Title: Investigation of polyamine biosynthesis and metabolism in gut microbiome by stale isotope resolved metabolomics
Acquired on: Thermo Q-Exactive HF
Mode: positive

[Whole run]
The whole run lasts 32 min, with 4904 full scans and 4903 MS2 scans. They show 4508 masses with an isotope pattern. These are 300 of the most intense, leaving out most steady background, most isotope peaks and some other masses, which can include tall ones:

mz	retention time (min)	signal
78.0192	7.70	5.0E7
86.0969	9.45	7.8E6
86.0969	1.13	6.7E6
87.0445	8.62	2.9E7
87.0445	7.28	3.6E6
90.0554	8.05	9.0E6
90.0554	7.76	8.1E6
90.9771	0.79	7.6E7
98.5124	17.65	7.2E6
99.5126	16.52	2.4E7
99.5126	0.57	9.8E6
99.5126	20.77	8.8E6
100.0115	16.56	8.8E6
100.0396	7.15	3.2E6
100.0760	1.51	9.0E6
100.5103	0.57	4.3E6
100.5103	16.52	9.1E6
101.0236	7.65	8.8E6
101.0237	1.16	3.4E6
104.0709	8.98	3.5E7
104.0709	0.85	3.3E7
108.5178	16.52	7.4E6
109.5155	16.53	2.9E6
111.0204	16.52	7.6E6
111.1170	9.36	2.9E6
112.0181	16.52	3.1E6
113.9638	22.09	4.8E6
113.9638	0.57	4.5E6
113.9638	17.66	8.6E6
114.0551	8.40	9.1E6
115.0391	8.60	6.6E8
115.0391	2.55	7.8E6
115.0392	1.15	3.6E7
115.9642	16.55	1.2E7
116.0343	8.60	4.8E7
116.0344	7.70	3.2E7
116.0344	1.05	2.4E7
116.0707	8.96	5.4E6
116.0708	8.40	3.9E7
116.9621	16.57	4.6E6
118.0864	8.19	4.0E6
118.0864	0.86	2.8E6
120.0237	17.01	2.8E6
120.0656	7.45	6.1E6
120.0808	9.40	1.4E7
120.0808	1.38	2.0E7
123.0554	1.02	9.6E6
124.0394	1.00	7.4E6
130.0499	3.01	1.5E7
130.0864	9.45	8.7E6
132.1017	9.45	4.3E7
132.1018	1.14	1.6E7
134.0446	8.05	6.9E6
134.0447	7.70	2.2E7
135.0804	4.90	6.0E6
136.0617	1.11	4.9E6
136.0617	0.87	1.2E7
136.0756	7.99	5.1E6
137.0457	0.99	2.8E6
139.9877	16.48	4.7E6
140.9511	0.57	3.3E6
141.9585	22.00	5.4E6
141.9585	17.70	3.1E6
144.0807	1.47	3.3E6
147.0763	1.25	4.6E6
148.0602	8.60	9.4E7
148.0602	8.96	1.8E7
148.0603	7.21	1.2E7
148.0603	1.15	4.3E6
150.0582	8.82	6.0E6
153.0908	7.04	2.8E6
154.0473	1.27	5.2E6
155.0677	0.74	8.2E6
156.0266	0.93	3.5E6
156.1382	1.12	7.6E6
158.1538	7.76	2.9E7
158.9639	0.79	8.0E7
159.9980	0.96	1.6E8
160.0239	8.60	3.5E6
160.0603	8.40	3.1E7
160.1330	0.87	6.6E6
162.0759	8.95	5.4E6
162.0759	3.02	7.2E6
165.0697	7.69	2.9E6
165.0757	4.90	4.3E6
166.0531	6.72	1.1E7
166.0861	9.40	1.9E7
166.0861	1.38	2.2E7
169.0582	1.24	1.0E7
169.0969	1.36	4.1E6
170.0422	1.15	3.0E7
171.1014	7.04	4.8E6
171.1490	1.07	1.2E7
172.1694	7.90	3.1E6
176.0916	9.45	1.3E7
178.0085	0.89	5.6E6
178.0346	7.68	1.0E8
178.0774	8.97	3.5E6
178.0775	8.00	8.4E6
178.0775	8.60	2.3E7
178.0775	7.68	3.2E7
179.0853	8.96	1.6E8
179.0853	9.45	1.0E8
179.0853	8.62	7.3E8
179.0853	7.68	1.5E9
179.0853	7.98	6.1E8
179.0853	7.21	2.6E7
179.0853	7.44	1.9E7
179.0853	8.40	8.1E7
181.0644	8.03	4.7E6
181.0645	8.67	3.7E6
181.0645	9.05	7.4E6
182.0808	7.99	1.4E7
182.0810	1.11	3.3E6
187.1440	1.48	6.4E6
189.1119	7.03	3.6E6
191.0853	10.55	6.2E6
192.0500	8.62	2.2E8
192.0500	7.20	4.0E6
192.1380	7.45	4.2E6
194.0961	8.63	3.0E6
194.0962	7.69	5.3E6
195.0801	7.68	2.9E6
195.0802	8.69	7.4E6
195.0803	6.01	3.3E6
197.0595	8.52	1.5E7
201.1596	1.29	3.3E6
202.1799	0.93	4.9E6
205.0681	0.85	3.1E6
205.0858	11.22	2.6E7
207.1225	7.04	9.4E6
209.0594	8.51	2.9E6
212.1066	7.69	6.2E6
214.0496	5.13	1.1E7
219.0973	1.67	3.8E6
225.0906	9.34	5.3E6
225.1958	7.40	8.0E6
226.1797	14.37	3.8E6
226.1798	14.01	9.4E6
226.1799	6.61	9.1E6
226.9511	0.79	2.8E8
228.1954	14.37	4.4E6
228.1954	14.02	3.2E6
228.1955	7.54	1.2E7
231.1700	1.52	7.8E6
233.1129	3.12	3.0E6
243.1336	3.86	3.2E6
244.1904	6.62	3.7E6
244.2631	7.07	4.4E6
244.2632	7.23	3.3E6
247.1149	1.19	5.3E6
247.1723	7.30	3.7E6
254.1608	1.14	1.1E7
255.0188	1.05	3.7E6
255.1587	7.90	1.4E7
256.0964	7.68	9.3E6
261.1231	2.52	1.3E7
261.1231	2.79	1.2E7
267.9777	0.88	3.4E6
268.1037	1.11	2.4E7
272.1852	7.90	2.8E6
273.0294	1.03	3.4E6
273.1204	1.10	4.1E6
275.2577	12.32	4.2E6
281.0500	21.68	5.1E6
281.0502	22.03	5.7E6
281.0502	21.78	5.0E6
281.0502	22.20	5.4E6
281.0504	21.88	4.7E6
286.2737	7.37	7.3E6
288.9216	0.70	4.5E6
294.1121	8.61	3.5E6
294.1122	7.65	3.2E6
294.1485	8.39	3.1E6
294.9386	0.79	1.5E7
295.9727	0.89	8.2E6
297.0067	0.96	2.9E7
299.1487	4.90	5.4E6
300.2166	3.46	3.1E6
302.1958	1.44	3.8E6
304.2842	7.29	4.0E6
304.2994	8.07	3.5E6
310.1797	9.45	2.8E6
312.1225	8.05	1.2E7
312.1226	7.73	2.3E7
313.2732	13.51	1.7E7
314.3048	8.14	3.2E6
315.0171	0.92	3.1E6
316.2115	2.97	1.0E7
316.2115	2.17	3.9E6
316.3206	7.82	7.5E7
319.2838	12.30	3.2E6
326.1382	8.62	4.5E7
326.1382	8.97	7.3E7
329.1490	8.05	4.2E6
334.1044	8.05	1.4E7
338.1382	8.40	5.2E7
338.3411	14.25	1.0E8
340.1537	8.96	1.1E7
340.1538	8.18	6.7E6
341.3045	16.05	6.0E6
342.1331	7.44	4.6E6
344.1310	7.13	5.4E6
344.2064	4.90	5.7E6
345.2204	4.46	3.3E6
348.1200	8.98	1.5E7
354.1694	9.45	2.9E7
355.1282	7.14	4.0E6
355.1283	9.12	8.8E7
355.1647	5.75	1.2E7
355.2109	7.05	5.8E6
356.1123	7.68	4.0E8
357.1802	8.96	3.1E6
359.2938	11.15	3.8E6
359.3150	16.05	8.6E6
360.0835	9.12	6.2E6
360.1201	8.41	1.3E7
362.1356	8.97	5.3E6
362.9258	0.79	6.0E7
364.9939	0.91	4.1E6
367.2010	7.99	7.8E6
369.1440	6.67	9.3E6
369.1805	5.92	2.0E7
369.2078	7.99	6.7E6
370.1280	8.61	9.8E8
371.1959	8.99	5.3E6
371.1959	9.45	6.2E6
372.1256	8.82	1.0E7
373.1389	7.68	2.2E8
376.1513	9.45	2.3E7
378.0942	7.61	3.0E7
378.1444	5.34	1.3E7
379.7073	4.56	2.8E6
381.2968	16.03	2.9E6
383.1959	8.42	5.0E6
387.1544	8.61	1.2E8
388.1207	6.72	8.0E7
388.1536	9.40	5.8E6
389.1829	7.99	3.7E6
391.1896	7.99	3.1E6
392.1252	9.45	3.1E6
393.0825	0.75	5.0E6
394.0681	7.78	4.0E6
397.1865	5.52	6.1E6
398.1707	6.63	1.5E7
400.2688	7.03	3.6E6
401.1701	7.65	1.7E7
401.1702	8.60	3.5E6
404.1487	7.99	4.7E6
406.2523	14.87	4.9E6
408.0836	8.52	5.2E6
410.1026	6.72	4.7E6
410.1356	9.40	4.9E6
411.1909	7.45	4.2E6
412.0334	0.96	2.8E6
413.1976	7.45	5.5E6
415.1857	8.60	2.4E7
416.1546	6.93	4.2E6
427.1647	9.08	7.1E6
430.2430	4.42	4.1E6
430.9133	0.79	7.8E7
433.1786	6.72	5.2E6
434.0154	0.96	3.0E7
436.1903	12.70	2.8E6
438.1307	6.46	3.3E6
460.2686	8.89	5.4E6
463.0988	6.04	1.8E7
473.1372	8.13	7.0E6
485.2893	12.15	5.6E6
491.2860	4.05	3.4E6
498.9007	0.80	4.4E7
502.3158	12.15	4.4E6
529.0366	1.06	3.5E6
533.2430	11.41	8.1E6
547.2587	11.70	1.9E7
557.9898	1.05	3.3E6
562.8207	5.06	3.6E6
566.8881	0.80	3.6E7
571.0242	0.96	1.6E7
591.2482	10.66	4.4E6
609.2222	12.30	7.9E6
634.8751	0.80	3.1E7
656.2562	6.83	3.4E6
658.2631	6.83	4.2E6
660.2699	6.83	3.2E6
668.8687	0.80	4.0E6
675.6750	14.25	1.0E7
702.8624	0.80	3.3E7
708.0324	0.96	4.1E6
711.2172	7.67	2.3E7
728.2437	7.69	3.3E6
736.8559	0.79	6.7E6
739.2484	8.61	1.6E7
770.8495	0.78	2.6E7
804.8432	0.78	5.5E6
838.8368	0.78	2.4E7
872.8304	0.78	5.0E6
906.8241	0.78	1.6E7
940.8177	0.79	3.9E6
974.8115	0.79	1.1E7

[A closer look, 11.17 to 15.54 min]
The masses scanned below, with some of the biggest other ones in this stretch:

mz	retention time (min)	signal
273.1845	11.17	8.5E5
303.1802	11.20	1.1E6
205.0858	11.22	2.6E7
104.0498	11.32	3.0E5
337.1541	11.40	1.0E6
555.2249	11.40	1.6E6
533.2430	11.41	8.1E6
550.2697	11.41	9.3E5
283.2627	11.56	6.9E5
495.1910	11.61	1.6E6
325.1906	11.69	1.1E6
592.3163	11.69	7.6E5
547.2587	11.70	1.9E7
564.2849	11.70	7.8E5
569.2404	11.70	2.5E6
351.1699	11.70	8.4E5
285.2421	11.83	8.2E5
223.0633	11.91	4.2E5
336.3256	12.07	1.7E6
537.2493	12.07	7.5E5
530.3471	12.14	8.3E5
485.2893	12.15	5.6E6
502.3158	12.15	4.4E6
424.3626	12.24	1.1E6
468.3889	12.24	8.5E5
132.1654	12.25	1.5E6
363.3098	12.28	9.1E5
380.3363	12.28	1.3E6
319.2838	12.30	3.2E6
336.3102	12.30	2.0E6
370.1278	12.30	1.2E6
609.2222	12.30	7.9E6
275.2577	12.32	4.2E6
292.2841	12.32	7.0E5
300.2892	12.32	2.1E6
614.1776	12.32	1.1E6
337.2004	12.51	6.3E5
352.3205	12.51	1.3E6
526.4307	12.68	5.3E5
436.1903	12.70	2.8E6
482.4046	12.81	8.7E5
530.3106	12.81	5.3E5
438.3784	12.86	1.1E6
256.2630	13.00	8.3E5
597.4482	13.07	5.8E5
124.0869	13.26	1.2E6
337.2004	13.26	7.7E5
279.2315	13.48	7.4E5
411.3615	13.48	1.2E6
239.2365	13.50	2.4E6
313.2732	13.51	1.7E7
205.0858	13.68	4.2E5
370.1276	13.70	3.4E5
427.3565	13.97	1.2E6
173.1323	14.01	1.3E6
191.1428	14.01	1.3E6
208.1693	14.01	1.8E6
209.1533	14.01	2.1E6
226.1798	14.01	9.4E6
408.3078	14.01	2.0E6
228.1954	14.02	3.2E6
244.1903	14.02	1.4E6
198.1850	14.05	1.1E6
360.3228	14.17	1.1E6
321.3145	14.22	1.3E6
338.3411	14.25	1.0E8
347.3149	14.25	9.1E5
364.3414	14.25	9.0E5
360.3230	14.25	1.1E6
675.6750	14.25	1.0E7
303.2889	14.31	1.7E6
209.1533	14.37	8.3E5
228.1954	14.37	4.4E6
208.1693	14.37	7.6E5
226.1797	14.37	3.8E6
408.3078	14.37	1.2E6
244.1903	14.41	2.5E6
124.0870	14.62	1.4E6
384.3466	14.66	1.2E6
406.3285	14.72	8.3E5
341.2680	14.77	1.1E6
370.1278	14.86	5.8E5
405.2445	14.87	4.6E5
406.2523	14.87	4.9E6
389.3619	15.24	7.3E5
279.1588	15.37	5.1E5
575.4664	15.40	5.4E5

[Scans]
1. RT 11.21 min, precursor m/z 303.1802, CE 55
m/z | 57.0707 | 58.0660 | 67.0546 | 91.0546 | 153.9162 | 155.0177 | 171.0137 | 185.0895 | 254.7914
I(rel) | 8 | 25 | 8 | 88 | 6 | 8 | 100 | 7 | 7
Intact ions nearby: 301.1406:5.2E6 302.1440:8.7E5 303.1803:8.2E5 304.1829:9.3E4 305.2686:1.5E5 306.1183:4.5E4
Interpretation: Low-mass fragments fit 91.0546 C7H7+, 67.0546 C5H7+. Possible markers: 91.0546 (benzyl or tropylium).

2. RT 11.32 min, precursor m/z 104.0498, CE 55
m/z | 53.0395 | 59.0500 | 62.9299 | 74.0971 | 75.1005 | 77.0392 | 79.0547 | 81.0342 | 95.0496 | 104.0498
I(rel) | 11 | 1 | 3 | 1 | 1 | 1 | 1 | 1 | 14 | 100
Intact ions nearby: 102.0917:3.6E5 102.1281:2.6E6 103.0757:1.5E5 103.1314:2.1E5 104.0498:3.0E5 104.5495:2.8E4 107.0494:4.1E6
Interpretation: The ion is C7H6N+.

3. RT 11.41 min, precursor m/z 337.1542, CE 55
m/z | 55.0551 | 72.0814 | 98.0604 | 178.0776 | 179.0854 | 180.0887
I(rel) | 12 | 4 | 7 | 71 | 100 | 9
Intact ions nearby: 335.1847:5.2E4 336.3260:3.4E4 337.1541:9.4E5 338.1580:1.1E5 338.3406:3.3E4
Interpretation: Tentative composition C20H21N2O3+. Estimated probability 0.51.
Peak formulas, by exact mass: 179.0854 C14H11+ | 178.0776 C14H10+• | 98.0604 C5H8NO+ | 72.0814 C4H10N+ | 55.0551 C4H7+
Ranked candidates for C20H20N2O3 [M+H]+: 7% 9H-fluoren-9-ylmethyl N-(4-isocyanatobutyl)carbamate, O=C=NCCCCNC(=O)OCC1c2ccccc2-c2ccccc21 | 3% CC(C)C(N=C=O)NC(=O)OCC1c2ccccc2-c2ccccc21 | 90% other

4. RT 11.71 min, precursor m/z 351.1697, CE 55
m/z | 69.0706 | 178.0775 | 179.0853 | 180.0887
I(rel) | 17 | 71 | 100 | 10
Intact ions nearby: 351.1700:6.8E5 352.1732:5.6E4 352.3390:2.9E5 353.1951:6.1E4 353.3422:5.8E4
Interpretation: Tentative composition C21H23N2O3+. Estimated probability 0.58.
Peak formulas, by exact mass: 179.0853 C14H11+ | 178.0775 C14H10+• | 69.0706 C5H9+

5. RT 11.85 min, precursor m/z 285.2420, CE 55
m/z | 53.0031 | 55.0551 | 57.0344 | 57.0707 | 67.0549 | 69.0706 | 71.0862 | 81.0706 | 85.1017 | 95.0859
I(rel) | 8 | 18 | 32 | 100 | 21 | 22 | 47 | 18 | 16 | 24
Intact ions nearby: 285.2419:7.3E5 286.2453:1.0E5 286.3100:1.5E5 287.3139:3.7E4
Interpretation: A weak lead: MG 14:0, C17H34O4, [M+H-H2O]+. Estimated probability 0.65.
Peak formulas, by exact mass: 95.0859 C7H11+ | 85.1017 C6H13+ | 81.0706 C6H9+ | 71.0862 C5H11+ | 69.0706 C5H9+ | 67.0549 C5H7+ | 57.0707 C4H9+ | 57.0344 C3H5O+ | 55.0551 C4H7+ | 53.0031 C3HO+

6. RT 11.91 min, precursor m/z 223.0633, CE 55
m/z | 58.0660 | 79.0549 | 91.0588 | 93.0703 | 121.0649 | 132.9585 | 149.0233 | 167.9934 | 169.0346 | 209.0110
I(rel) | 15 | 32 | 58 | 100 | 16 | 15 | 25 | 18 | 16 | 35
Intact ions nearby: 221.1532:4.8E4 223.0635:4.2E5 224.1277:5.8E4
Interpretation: Low-mass fragments fit 121.0649 C8H9O+, 93.0703 C7H9+.

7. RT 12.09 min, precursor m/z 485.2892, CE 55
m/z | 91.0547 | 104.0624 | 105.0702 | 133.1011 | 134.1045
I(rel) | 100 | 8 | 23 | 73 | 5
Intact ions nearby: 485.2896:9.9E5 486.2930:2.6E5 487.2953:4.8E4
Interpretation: [M+H]+ of C29H40O6, probably CCCc1ccc(C2OC(C(O)CO)C3OC(c4ccc(CCC)cc4)OC(CCC)C3O2)cc1. Estimated probability 0.86. Class: Benzene and substituted derivatives.
Peak formulas, by exact mass: 133.1011 C10H13+ | 105.0702 C8H9+ | 91.0547 C7H7+ benzyl/tropylium
Ranked candidates for C29H40O6 [M+H]+: 86% CCCc1ccc(C2OC(C(O)CO)C3OC(c4ccc(CCC)cc4)OC(CCC)C3O2)cc1 | 14% other

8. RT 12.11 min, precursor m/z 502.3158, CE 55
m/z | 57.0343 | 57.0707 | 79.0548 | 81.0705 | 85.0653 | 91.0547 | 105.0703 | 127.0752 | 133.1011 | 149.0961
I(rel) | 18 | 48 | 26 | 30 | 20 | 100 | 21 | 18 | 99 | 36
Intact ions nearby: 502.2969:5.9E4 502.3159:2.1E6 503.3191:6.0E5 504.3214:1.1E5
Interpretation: Appears at about the same time as scan 7, and the two masses fit one molecule, C29H40O6, as [M+H]+ there and [M+NH4]+ here. Tentatively CCCc1ccc(C2OC(C(O)CO)C3OC(c4ccc(CCC)cc4)OC(CCC)C3O2)cc1 (C29H40O6, [M+NH4]+). Estimated probability 0.68.
Peak formulas, by exact mass: 149.0961 C10H13O+ | 133.1011 C10H13+ | 127.0752 C7H11O2+ | 105.0703 C8H9+ | 91.0547 C7H7+ | 85.0653 C5H9O+ | 81.0705 C6H9+ | 79.0548 C6H7+ | 57.0707 C4H9+ | 57.0343 C3H5O+
Ranked candidates for C29H40O6 [M+NH4]+: 68% CCCc1ccc(C2OC(C(O)CO)C3OC(c4ccc(CCC)cc4)OC(CCC)C3O2)cc1 | 32% other

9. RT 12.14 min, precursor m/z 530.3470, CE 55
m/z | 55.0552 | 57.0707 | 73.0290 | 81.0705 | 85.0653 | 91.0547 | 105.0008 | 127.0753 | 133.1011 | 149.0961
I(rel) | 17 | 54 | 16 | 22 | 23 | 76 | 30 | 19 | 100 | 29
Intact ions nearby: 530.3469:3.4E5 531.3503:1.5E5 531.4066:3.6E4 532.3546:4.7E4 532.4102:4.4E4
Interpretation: C31H48NO6+; most likely C31H44O6 as [M+NH4]+. No structure assigned. Estimated probability 0.85. Class: Benzene and substituted derivatives.
Peak formulas, by exact mass: 149.0961 C10H13O+ | 133.1011 C10H13+ | 127.0753 C7H11O2+ | 91.0547 C7H7+ | 85.0653 C5H9O+ | 81.0705 C6H9+ | 73.0290 C3H5O2+ | 57.0707 C4H9+ | 55.0552 C4H7+

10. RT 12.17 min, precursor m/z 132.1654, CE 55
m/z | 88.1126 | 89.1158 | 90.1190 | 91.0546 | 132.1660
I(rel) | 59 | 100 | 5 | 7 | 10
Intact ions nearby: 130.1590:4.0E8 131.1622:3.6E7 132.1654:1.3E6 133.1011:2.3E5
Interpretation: Unassigned.

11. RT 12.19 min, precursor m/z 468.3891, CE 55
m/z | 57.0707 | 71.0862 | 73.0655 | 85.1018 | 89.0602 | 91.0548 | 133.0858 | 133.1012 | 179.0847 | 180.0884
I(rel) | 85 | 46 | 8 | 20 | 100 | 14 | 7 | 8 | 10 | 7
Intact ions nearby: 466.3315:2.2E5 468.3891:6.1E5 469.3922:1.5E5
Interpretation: Tentatively Hexaethylene glycol monododecyl ether, CCCCCCCCCCCCOCCOCCOCCOCCOCCOCCO or a related isomer (C24H50O7, [M+NH4]+). Estimated probability 0.55. Class: Organooxygen compounds.
Peak formulas, by exact mass: 133.1012 C10H13+ | 91.0548 C7H7+ | 85.1018 C6H13+ | 73.0655 C4H9O+ | 71.0862 C5H11+ | 57.0707 C4H9+

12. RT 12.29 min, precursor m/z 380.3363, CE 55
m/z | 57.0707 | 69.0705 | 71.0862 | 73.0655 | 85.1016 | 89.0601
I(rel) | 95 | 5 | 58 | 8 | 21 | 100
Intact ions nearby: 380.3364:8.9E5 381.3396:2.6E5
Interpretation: Likely 3,6,9,12-Tetraoxatetracosan-1-ol, CCCCCCCCCCCCOCCOCCOCCOCCO or a close isomer (C20H42O5, [M+NH4]+). Estimated probability 0.78. Class: Organooxygen compounds.
Peak formulas, by exact mass: 85.1016 C6H13+ | 73.0655 C4H9O+ | 71.0862 C5H11+ | 69.0705 C5H9+ | 57.0707 C4H9+

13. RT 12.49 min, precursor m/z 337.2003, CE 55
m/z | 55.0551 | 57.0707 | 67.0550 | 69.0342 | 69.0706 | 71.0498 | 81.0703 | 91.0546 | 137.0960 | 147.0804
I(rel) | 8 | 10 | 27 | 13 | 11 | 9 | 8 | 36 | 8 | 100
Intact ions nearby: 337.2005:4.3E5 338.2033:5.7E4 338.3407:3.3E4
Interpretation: Tentative composition C19H29O5+. Estimated probability 0.74.
Peak formulas, by exact mass: 147.0804 C10H11O+ | 137.0960 C9H13O+ | 91.0546 C7H7+ | 81.0703 C6H9+ | 71.0498 C4H7O+ | 69.0706 C5H9+ | 69.0342 C4H5O+ | 67.0550 C5H7+ | 57.0707 C4H9+ | 55.0551 C4H7+

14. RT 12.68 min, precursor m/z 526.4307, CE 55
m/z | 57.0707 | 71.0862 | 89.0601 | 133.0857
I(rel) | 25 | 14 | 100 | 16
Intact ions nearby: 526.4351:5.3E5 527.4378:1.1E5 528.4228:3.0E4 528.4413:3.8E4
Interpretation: Tentatively CCCCCCCCCCCCCOCCOCCOCCOCCOCCOCCOCCO or a related isomer (C27H56O8, [M+NH4]+). Estimated probability 0.68. Class: Organooxygen compounds.
Peak formulas, by exact mass: 71.0862 C5H11+ | 57.0707 C4H9+

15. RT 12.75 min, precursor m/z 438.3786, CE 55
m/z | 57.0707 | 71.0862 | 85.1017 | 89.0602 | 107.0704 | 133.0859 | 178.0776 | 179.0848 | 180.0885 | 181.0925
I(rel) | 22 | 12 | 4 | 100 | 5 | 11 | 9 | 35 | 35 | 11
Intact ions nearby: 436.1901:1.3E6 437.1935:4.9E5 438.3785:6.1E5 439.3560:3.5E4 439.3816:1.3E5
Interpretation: C23H52NO6+; most likely C23H48O6 as [M+NH4]+. No structure assigned. Estimated probability 0.90. Class: Organooxygen compounds. A better scan would help confirm this.
Peak formulas, by exact mass: 107.0704 C4H11O3+ | 85.1017 C6H13+ | 71.0862 C5H11+ | 57.0707 C4H9+
Ranked candidates for C23H48O6 [M+NH4]+: 25% 2-[2-[2-[2-(2-tridecoxyethoxy)ethoxy]ethoxy]ethoxy]ethanol, CCCCCCCCCCCCCOCCOCCOCCOCCOCCO | 75% other

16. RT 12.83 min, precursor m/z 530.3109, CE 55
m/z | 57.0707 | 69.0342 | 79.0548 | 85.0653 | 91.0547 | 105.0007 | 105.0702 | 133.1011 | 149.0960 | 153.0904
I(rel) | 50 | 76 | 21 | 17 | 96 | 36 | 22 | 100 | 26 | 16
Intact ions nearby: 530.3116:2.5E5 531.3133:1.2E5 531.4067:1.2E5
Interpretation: Low-mass fragments fit 149.0960 C10H13O+, 133.1011 C10H13+, 105.0702 C8H9+, 91.0547 C7H7+, 85.0653 C5H9O+, 79.0548 C6H7+. Possible markers: 91.0547 (benzyl or tropylium).

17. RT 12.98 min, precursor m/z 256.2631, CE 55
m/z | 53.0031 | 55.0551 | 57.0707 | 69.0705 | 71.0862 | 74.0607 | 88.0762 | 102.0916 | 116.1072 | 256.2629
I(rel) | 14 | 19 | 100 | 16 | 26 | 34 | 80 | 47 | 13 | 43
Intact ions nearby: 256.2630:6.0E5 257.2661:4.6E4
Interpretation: Likely Palmitamide, CCCCCCCCCCCCCCCC(N)=O or a close isomer (C16H33NO, [M+H]+). Estimated probability 0.86. Class: Fatty Acyls.
Peak formulas, by exact mass: 256.2629 precursor | 116.1072 C6H14NO+ | 102.0916 C5H12NO+ | 88.0762 C4H10NO+ | 74.0607 C3H8NO+ | 71.0862 C5H11+ | 69.0705 C5H9+ | 57.0707 C4H9+ | 55.0551 C4H7+

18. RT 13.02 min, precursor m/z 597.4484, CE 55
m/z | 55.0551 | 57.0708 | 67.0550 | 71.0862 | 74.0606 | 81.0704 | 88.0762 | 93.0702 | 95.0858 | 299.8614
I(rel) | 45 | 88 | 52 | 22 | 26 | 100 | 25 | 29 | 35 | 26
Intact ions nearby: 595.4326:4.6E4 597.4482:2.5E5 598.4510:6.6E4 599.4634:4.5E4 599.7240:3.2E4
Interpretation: Tentative composition C36H62NaO5+. Another ion of the same compound would help confirm this. Estimated probability 0.86.
Peak formulas, by exact mass: 95.0858 C7H11+ | 93.0702 C7H9+ | 81.0704 C6H9+ | 71.0862 C5H11+ | 67.0550 C5H7+ | 57.0708 C4H9+ | 55.0551 C4H7+

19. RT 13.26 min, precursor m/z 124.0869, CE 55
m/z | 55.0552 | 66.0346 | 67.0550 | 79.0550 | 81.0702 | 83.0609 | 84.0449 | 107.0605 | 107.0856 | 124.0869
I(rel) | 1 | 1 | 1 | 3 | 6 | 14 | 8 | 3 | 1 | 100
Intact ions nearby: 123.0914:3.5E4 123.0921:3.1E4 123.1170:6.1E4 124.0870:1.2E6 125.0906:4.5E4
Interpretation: The ion is C6H10N3+. A better scan would help confirm this.

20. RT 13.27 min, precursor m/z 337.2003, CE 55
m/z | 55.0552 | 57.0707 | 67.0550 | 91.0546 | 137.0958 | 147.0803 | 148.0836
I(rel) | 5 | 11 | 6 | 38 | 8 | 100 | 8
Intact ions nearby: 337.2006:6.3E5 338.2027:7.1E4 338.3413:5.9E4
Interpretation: Tentative composition C19H29O5+. Estimated probability 0.74.
Peak formulas, by exact mass: 147.0803 C10H11O+ | 137.0958 C9H13O+ | 91.0546 C7H7+ | 67.0550 C5H7+ | 57.0707 C4H9+ | 55.0552 C4H7+

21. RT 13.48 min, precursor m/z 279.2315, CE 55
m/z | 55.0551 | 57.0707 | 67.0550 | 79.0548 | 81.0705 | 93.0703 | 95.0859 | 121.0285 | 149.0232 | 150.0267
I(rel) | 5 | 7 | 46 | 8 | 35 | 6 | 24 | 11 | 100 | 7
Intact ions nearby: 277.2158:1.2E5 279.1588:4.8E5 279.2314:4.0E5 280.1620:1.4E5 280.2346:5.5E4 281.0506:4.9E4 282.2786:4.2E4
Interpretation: The ion is C18H31O2+. The spectrum may be mixed.

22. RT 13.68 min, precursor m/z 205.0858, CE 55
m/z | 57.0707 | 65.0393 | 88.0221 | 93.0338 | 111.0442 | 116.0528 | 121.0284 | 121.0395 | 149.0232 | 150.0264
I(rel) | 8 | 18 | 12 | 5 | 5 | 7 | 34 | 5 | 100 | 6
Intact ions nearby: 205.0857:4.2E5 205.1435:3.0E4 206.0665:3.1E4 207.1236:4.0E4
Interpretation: Likely Monobutyl phthalate, CCCCOC(=O)c1ccccc1C(=O)O or a close isomer (C12H14O4, [M+H-H2O]+). Estimated probability 0.87. Class: Benzene and substituted derivatives.
Peak formulas, by exact mass: 149.0232 C8H5O3+ | 121.0284 C7H5O2+ | 111.0442 C6H7O2+ | 93.0338 C6H5O+ | 65.0393 C5H5+ | 57.0707 C4H9+
Ranked candidates for C12H14O4 [M+H-H2O]+: 45% Monobutyl phthalate, CCCCOC(=O)c1ccccc1C(=O)O | 55% other

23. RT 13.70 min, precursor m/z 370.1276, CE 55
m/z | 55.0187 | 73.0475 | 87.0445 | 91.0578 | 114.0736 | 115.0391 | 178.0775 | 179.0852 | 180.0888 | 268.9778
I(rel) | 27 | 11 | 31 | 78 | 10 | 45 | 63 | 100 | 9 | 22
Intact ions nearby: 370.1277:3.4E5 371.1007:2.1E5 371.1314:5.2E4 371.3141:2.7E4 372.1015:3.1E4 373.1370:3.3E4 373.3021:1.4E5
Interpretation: Formula candidates: C12H24N3O8S+, score 0.11. Low-mass fragments fit 115.0391 C5H7O3+, 87.0445 C4H7O2+.

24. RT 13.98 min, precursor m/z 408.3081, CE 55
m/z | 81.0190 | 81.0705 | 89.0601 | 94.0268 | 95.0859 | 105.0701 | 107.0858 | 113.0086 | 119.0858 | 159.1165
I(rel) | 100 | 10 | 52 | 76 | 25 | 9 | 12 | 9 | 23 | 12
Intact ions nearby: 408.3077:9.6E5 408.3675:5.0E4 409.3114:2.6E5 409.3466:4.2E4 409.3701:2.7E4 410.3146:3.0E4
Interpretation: Low-mass fragments fit 119.0858 C9H11+, 107.0858 C8H11+, 105.0701 C8H9+, 95.0859 C7H11+, 89.0601 C4H9O2+, 81.0705 C6H9+. Possible markers: 89.0601 (polyethylene glycol unit).

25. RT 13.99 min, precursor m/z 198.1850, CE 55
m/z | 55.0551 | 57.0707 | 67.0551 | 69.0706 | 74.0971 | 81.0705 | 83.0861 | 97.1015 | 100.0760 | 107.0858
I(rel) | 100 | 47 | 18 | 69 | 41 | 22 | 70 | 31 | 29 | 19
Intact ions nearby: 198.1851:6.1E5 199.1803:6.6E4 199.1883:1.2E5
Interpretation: [M+H]+ of C12H23NO, probably Azacyclotridecan-2-one, O=C1CCCCCCCCCCCN1. Estimated probability 0.76.
Peak formulas, by exact mass: 107.0858 C8H11+ | 100.0760 C5H10NO+ | 97.1015 C7H13+ | 83.0861 C6H11+ | 81.0705 C6H9+ | 74.0971 C4H12N+ | 69.0706 C5H9+ | 67.0551 C5H7+ | 57.0707 C4H9+ | 55.0551 C4H7+
Ranked candidates for C12H23NO [M+H]+: 76% Azacyclotridecan-2-one, O=C1CCCCCCCCCCCN1 | 24% other

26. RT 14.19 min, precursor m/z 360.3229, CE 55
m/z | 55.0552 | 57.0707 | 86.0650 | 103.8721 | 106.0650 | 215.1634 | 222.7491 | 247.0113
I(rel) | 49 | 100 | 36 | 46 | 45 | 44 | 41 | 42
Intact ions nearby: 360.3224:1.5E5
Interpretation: The ion is C22H43NNaO+. Another ion of the same compound would help confirm this.

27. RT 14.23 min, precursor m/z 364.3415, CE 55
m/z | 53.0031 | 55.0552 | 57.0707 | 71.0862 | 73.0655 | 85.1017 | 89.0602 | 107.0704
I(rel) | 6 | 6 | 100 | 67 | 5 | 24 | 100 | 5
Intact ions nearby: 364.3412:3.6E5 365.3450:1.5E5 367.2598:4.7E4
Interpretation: Tentatively 2-[2-(2-tetradecoxyethoxy)ethoxy]ethanol, CCCCCCCCCCCCCCOCCOCCOCCO or a related isomer (C20H42O4, [M+NH4]+). Estimated probability 0.68.
Peak formulas, by exact mass: 107.0704 C4H11O3+ | 85.1017 C6H13+ | 73.0655 C4H9O+ | 71.0862 C5H11+ | 57.0707 C4H9+ | 55.0552 C4H7+ | 53.0031 C3HO+

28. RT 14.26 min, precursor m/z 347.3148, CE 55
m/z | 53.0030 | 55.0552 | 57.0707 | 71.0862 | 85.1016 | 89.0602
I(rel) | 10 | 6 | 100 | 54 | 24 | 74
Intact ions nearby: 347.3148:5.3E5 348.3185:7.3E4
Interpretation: Elutes with scan 27, and the two masses fit one molecule, C20H42O4, as [M+NH4]+ there and [M+H]+ here. Tentatively 2-[2-(2-tetradecoxyethoxy)ethoxy]ethanol, CCCCCCCCCCCCCCOCCOCCOCCO or a related isomer (C20H42O4, [M+H]+). Estimated probability 0.68.
Peak formulas, by exact mass: 85.1016 C6H13+ | 71.0862 C5H11+ | 57.0707 C4H9+ | 55.0552 C4H7+ | 53.0030 C3HO+

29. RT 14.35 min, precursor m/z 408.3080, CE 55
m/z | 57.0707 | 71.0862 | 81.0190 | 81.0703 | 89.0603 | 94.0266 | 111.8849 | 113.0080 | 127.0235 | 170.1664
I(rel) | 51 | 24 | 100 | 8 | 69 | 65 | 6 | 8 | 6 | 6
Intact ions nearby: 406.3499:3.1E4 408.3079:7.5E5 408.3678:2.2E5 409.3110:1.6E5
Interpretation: Formula candidates: C22H43NNaO4+, score 0.10. Low-mass fragments fit 89.0603 C4H9O2+, 81.0703 C6H9+. Possible markers: 89.0603 (polyethylene glycol unit).

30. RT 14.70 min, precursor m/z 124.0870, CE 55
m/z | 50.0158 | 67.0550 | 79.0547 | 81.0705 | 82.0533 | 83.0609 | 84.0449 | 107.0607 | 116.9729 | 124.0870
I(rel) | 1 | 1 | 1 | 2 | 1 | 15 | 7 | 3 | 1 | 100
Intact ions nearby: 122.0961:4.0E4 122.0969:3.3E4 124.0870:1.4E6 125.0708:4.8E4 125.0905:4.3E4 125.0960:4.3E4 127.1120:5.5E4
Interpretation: Tentative composition C6H10N3+. Estimated probability 0.88. Class: Diazines.
Peak formulas, by exact mass: 124.0870 precursor | 107.0607 C6H7N2+ | 83.0609 C4H7N2+ | 67.0550 C5H7+

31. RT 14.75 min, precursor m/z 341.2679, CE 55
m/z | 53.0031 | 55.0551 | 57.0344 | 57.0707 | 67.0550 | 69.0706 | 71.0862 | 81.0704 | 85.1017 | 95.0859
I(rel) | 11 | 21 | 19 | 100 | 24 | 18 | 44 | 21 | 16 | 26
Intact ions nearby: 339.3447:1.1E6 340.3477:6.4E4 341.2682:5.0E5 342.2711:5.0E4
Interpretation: Tentative composition C20H37O4+. The call may need more than this one scan. Estimated probability 0.72.
Peak formulas, by exact mass: 95.0859 C7H11+ | 85.1017 C6H13+ | 81.0704 C6H9+ | 71.0862 C5H11+ | 69.0706 C5H9+ | 67.0550 C5H7+ | 57.0707 C4H9+ | 57.0344 C3H5O+ | 55.0551 C4H7+ | 53.0031 C3HO+

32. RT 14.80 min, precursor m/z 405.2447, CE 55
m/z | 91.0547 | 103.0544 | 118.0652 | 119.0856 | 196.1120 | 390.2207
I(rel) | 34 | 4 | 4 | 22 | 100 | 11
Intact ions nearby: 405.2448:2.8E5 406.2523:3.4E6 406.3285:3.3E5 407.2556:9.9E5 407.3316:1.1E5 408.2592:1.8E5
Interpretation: Low-mass fragments fit 119.0856 C9H11+, 91.0547 C7H7+. Possible markers: 91.0547 (benzyl or tropylium).

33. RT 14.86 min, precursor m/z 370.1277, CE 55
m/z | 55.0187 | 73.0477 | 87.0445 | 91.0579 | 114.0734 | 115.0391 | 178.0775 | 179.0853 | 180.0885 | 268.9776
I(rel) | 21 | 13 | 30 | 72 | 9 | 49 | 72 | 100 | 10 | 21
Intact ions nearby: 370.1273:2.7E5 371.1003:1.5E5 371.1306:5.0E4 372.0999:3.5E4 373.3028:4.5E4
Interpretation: Low-mass fragments fit 115.0391 C5H7O3+, 87.0445 C4H7O2+.

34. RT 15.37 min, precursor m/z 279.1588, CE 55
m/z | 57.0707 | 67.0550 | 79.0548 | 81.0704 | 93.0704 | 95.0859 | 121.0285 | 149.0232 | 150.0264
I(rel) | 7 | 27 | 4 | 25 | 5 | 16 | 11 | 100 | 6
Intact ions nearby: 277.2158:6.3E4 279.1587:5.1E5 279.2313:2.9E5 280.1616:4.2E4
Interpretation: Formula C16H22O4, ion [M+H]+. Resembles Dibutyl phthalate (CCCCOC(=O)c1ccccc1C(=O)OCCCC) but not peak for peak; possibly an isomer. Belongs to Benzenoids / Benzene and substituted derivatives.
Peak formulas, by exact mass: 149.0232 C8H5O3+ | 121.0285 C7H5O2+ | 95.0859 C7H11+ | 81.0704 C6H9+ | 79.0548 C6H7+ | 67.0550 C5H7+ | 57.0707 C4H9+

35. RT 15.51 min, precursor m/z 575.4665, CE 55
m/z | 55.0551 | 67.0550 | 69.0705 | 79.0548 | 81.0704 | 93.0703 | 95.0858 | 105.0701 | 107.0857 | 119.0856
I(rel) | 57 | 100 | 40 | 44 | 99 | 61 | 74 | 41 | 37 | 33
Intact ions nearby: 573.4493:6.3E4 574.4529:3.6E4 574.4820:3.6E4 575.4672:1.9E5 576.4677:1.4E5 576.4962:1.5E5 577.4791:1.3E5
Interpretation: Tentative composition C36H63O5+. Estimated probability 0.88.
Peak formulas, by exact mass: 119.0856 C9H11+ | 107.0857 C8H11+ | 105.0701 C8H9+ | 95.0858 C7H11+ | 93.0703 C7H9+ | 81.0704 C6H9+ | 79.0548 C6H7+ | 69.0705 C5H9+ | 67.0550 C5H7+ | 55.0551 C4H7+

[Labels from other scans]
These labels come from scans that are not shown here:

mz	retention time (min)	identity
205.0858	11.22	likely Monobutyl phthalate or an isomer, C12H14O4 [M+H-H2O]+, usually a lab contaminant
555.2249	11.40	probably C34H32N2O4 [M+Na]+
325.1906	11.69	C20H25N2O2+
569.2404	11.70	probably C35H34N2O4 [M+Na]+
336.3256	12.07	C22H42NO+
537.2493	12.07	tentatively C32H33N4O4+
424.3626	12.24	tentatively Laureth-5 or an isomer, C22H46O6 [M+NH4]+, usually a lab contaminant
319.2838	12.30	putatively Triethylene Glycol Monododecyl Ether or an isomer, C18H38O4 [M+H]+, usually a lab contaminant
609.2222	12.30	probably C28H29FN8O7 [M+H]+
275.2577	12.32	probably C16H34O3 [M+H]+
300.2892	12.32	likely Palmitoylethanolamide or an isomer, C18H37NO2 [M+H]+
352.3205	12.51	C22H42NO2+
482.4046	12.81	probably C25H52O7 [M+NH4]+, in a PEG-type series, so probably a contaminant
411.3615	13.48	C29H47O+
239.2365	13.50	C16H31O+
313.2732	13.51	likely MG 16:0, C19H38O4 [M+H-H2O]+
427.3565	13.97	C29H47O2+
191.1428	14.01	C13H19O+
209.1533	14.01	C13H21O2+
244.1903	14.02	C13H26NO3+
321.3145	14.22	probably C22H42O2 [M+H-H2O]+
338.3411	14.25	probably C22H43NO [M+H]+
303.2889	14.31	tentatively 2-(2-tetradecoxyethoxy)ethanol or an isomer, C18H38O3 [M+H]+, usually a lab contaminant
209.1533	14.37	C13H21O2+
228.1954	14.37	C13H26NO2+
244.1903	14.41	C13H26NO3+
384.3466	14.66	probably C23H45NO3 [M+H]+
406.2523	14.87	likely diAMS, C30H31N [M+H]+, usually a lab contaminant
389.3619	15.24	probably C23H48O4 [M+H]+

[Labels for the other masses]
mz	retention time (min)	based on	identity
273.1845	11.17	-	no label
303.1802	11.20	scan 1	no label
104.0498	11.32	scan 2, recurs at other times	probably C7H6N+ (perhaps background, or a peak's tail)
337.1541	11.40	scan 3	tentatively C20H21N2O3+
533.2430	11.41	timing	probably [M+H]+ of the molecule that gives 555.2249 (C34H32N2O4)
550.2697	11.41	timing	probably [M+NH4]+ of the molecule that gives 555.2249 (C34H32N2O4)
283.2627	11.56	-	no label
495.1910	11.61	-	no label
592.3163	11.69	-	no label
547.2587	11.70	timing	probably [M+H]+ of the molecule that gives 569.2404 (C35H34N2O4)
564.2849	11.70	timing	probably [M+NH4]+ of the molecule that gives 569.2404 (C35H34N2O4)
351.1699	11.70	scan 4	tentatively C21H23N2O3+
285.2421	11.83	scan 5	tentatively MG 14:0, C17H34O4 [M+H-H2O]+
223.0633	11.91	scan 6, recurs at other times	no label (perhaps background, or a peak's tail)
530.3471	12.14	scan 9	probably C31H44O6 [M+NH4]+
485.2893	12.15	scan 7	likely CCCc1ccc(C2OC(C(O)CO)C3OC(c4ccc(CCC)cc4)OC(CCC)C3O2)cc1, C29H40O6 [M+H]+
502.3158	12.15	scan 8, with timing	probably [M+NH4]+ of the molecule that gives 485.2893 (C29H40O6)
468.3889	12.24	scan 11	tentatively Hexaethylene glycol monododecyl ether or an isomer, C24H50O7 [M+NH4]+, usually a lab contaminant
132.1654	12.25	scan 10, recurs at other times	no label (perhaps background, or a peak's tail)
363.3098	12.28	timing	probably [M+H]+ of the molecule that gives 380.3363 (likely 3,6,9,12-Tetraoxatetracosan-1-ol or an isomer), usually a lab contaminant
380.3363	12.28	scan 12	likely 3,6,9,12-Tetraoxatetracosan-1-ol or an isomer, C20H42O5 [M+NH4]+, usually a lab contaminant
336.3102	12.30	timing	probably [M+NH4]+ of the molecule that gives 319.2838 (putatively Triethylene Glycol Monododecyl Ether or an isomer), usually a lab contaminant
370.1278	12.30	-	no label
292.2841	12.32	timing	probably [M+NH4]+ of the molecule that gives 275.2577 (C16H34O3)
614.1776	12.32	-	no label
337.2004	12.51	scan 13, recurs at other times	tentatively C19H29O5+ (perhaps background, or a peak's tail)
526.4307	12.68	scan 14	tentatively CCCCCCCCCCCCCOCCOCCOCCOCCOCCOCCOCCO or an isomer, C27H56O8 [M+NH4]+, usually a lab contaminant
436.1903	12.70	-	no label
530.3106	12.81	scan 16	no label
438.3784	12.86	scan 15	probably C23H48O6 [M+NH4]+, in a PEG-type series, so probably a contaminant
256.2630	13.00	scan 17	likely Palmitamide or an isomer, C16H33NO [M+H]+, usually a lab contaminant
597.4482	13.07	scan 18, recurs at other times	tentatively C36H62NaO5+ (perhaps background, or a peak's tail)
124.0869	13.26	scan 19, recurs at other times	probably C6H10N3+ (perhaps background, or a peak's tail)
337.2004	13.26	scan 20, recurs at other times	tentatively C19H29O5+ (perhaps background, or a peak's tail)
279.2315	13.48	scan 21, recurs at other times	probably C18H31O2+ (the spectrum may be mixed) (perhaps background, or a peak's tail)
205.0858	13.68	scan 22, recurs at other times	likely Monobutyl phthalate or an isomer, C12H14O4 [M+H-H2O]+, usually a lab contaminant (perhaps background, or a peak's tail)
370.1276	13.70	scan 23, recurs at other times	no label (perhaps background, or a peak's tail)
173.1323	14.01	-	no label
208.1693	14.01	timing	probably [M+H-2H2O]+ of the molecule that gives 244.1903 (C13H25NO3)
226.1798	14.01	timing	probably [M+H-H2O]+ of the molecule that gives 244.1903 (C13H25NO3)
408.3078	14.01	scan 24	no label
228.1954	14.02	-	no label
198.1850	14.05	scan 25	likely Azacyclotridecan-2-one, C12H23NO [M+H]+, usually a lab contaminant
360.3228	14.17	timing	probably [M+Na]+ of the molecule that gives 338.3411 (C22H43NO)
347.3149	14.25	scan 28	tentatively 2-[2-(2-tetradecoxyethoxy)ethoxy]ethanol or an isomer, C20H42O4 [M+H]+, usually a lab contaminant
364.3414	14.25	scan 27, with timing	probably [M+NH4]+ of the molecule that gives 347.3149 (tentatively 2-[2-(2-tetradecoxyethoxy)ethoxy]ethanol or an isomer), usually a lab contaminant
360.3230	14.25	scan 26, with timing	probably [M+Na]+ of the molecule that gives 338.3411 (C22H43NO)
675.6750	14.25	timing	probably [2M+H]+ of the molecule that gives 338.3411 (C22H43NO)
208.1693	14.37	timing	probably [M+H-2H2O]+ of the molecule that gives 244.1903 (C13H25NO3)
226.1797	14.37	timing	probably [M+H-H2O]+ of the molecule that gives 244.1903 (C13H25NO3)
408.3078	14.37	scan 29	no label
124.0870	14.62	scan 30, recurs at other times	tentatively C6H10N3+ (perhaps background, or a peak's tail)
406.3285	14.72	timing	probably [M+Na]+ of the molecule that gives 384.3466 (C23H45NO3)
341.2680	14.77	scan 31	tentatively C20H37O4+
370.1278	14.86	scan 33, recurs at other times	no label (perhaps background, or a peak's tail)
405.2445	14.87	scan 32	no label
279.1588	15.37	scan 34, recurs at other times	tentatively Dibutyl phthalate or an isomer, C16H22O4 [M+H]+, usually a lab contaminant (perhaps background, or a peak's tail)
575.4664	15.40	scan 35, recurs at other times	tentatively C36H63O5+ (perhaps background, or a peak's tail)

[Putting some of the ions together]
- At 11.40 min, 3 masses probably come from one molecule, C34H32N2O4: 555.2249 [M+Na]+, 533.2430 [M+H]+ and 550.2697 [M+NH4]+.
- At 11.70 min, 3 masses probably come from one molecule, C35H34N2O4: 569.2404 [M+Na]+, 547.2587 [M+H]+ and 564.2849 [M+NH4]+.
- At 12.15 min, 2 masses probably come from one molecule, likely CCCc1ccc(C2OC(C(O)CO)C3OC(c4ccc(CCC)cc4)OC(CCC)C3O2)cc1 (C29H40O6): 485.2893 [M+H]+ and 502.3158 [M+NH4]+.
- At 12.28 min, 2 masses probably come from one molecule, likely 3,6,9,12-Tetraoxatetracosan-1-ol or an isomer (C20H42O5), usually a lab contaminant: 380.3363 [M+NH4]+ and 363.3098 [M+H]+.
- At 12.30 min, 2 masses probably come from one molecule, putatively Triethylene Glycol Monododecyl Ether or an isomer (C18H38O4), usually a lab contaminant: 319.2838 [M+H]+ and 336.3102 [M+NH4]+.
- At 12.32 min, 2 masses probably come from one molecule, C16H34O3: 275.2577 [M+H]+ and 292.2841 [M+NH4]+.
- At 14.02 min, 3 masses probably come from one molecule, C13H25NO3: 244.1903 [M+H]+, 226.1798 [M+H-H2O]+ and 208.1693 [M+H-2H2O]+.
- At 14.25 min, 2 masses probably come from one molecule, tentatively 2-[2-(2-tetradecoxyethoxy)ethoxy]ethanol or an isomer (C20H42O4), usually a lab contaminant: 347.3149 [M+H]+ and 364.3414 [M+NH4]+.
- At 14.25 min, 4 masses probably come from one molecule, C22H43NO: 338.3411 [M+H]+, 360.3228 [M+Na]+, 360.3230 [M+Na]+ and 675.6750 [2M+H]+.
- At 14.41 min, 3 masses probably come from one molecule, C13H25NO3: 244.1903 [M+H]+, 226.1797 [M+H-H2O]+ and 208.1693 [M+H-2H2O]+.
- At 14.66 min, 2 masses probably come from one molecule, C23H45NO3: 384.3466 [M+H]+ and 406.3285 [M+Na]+.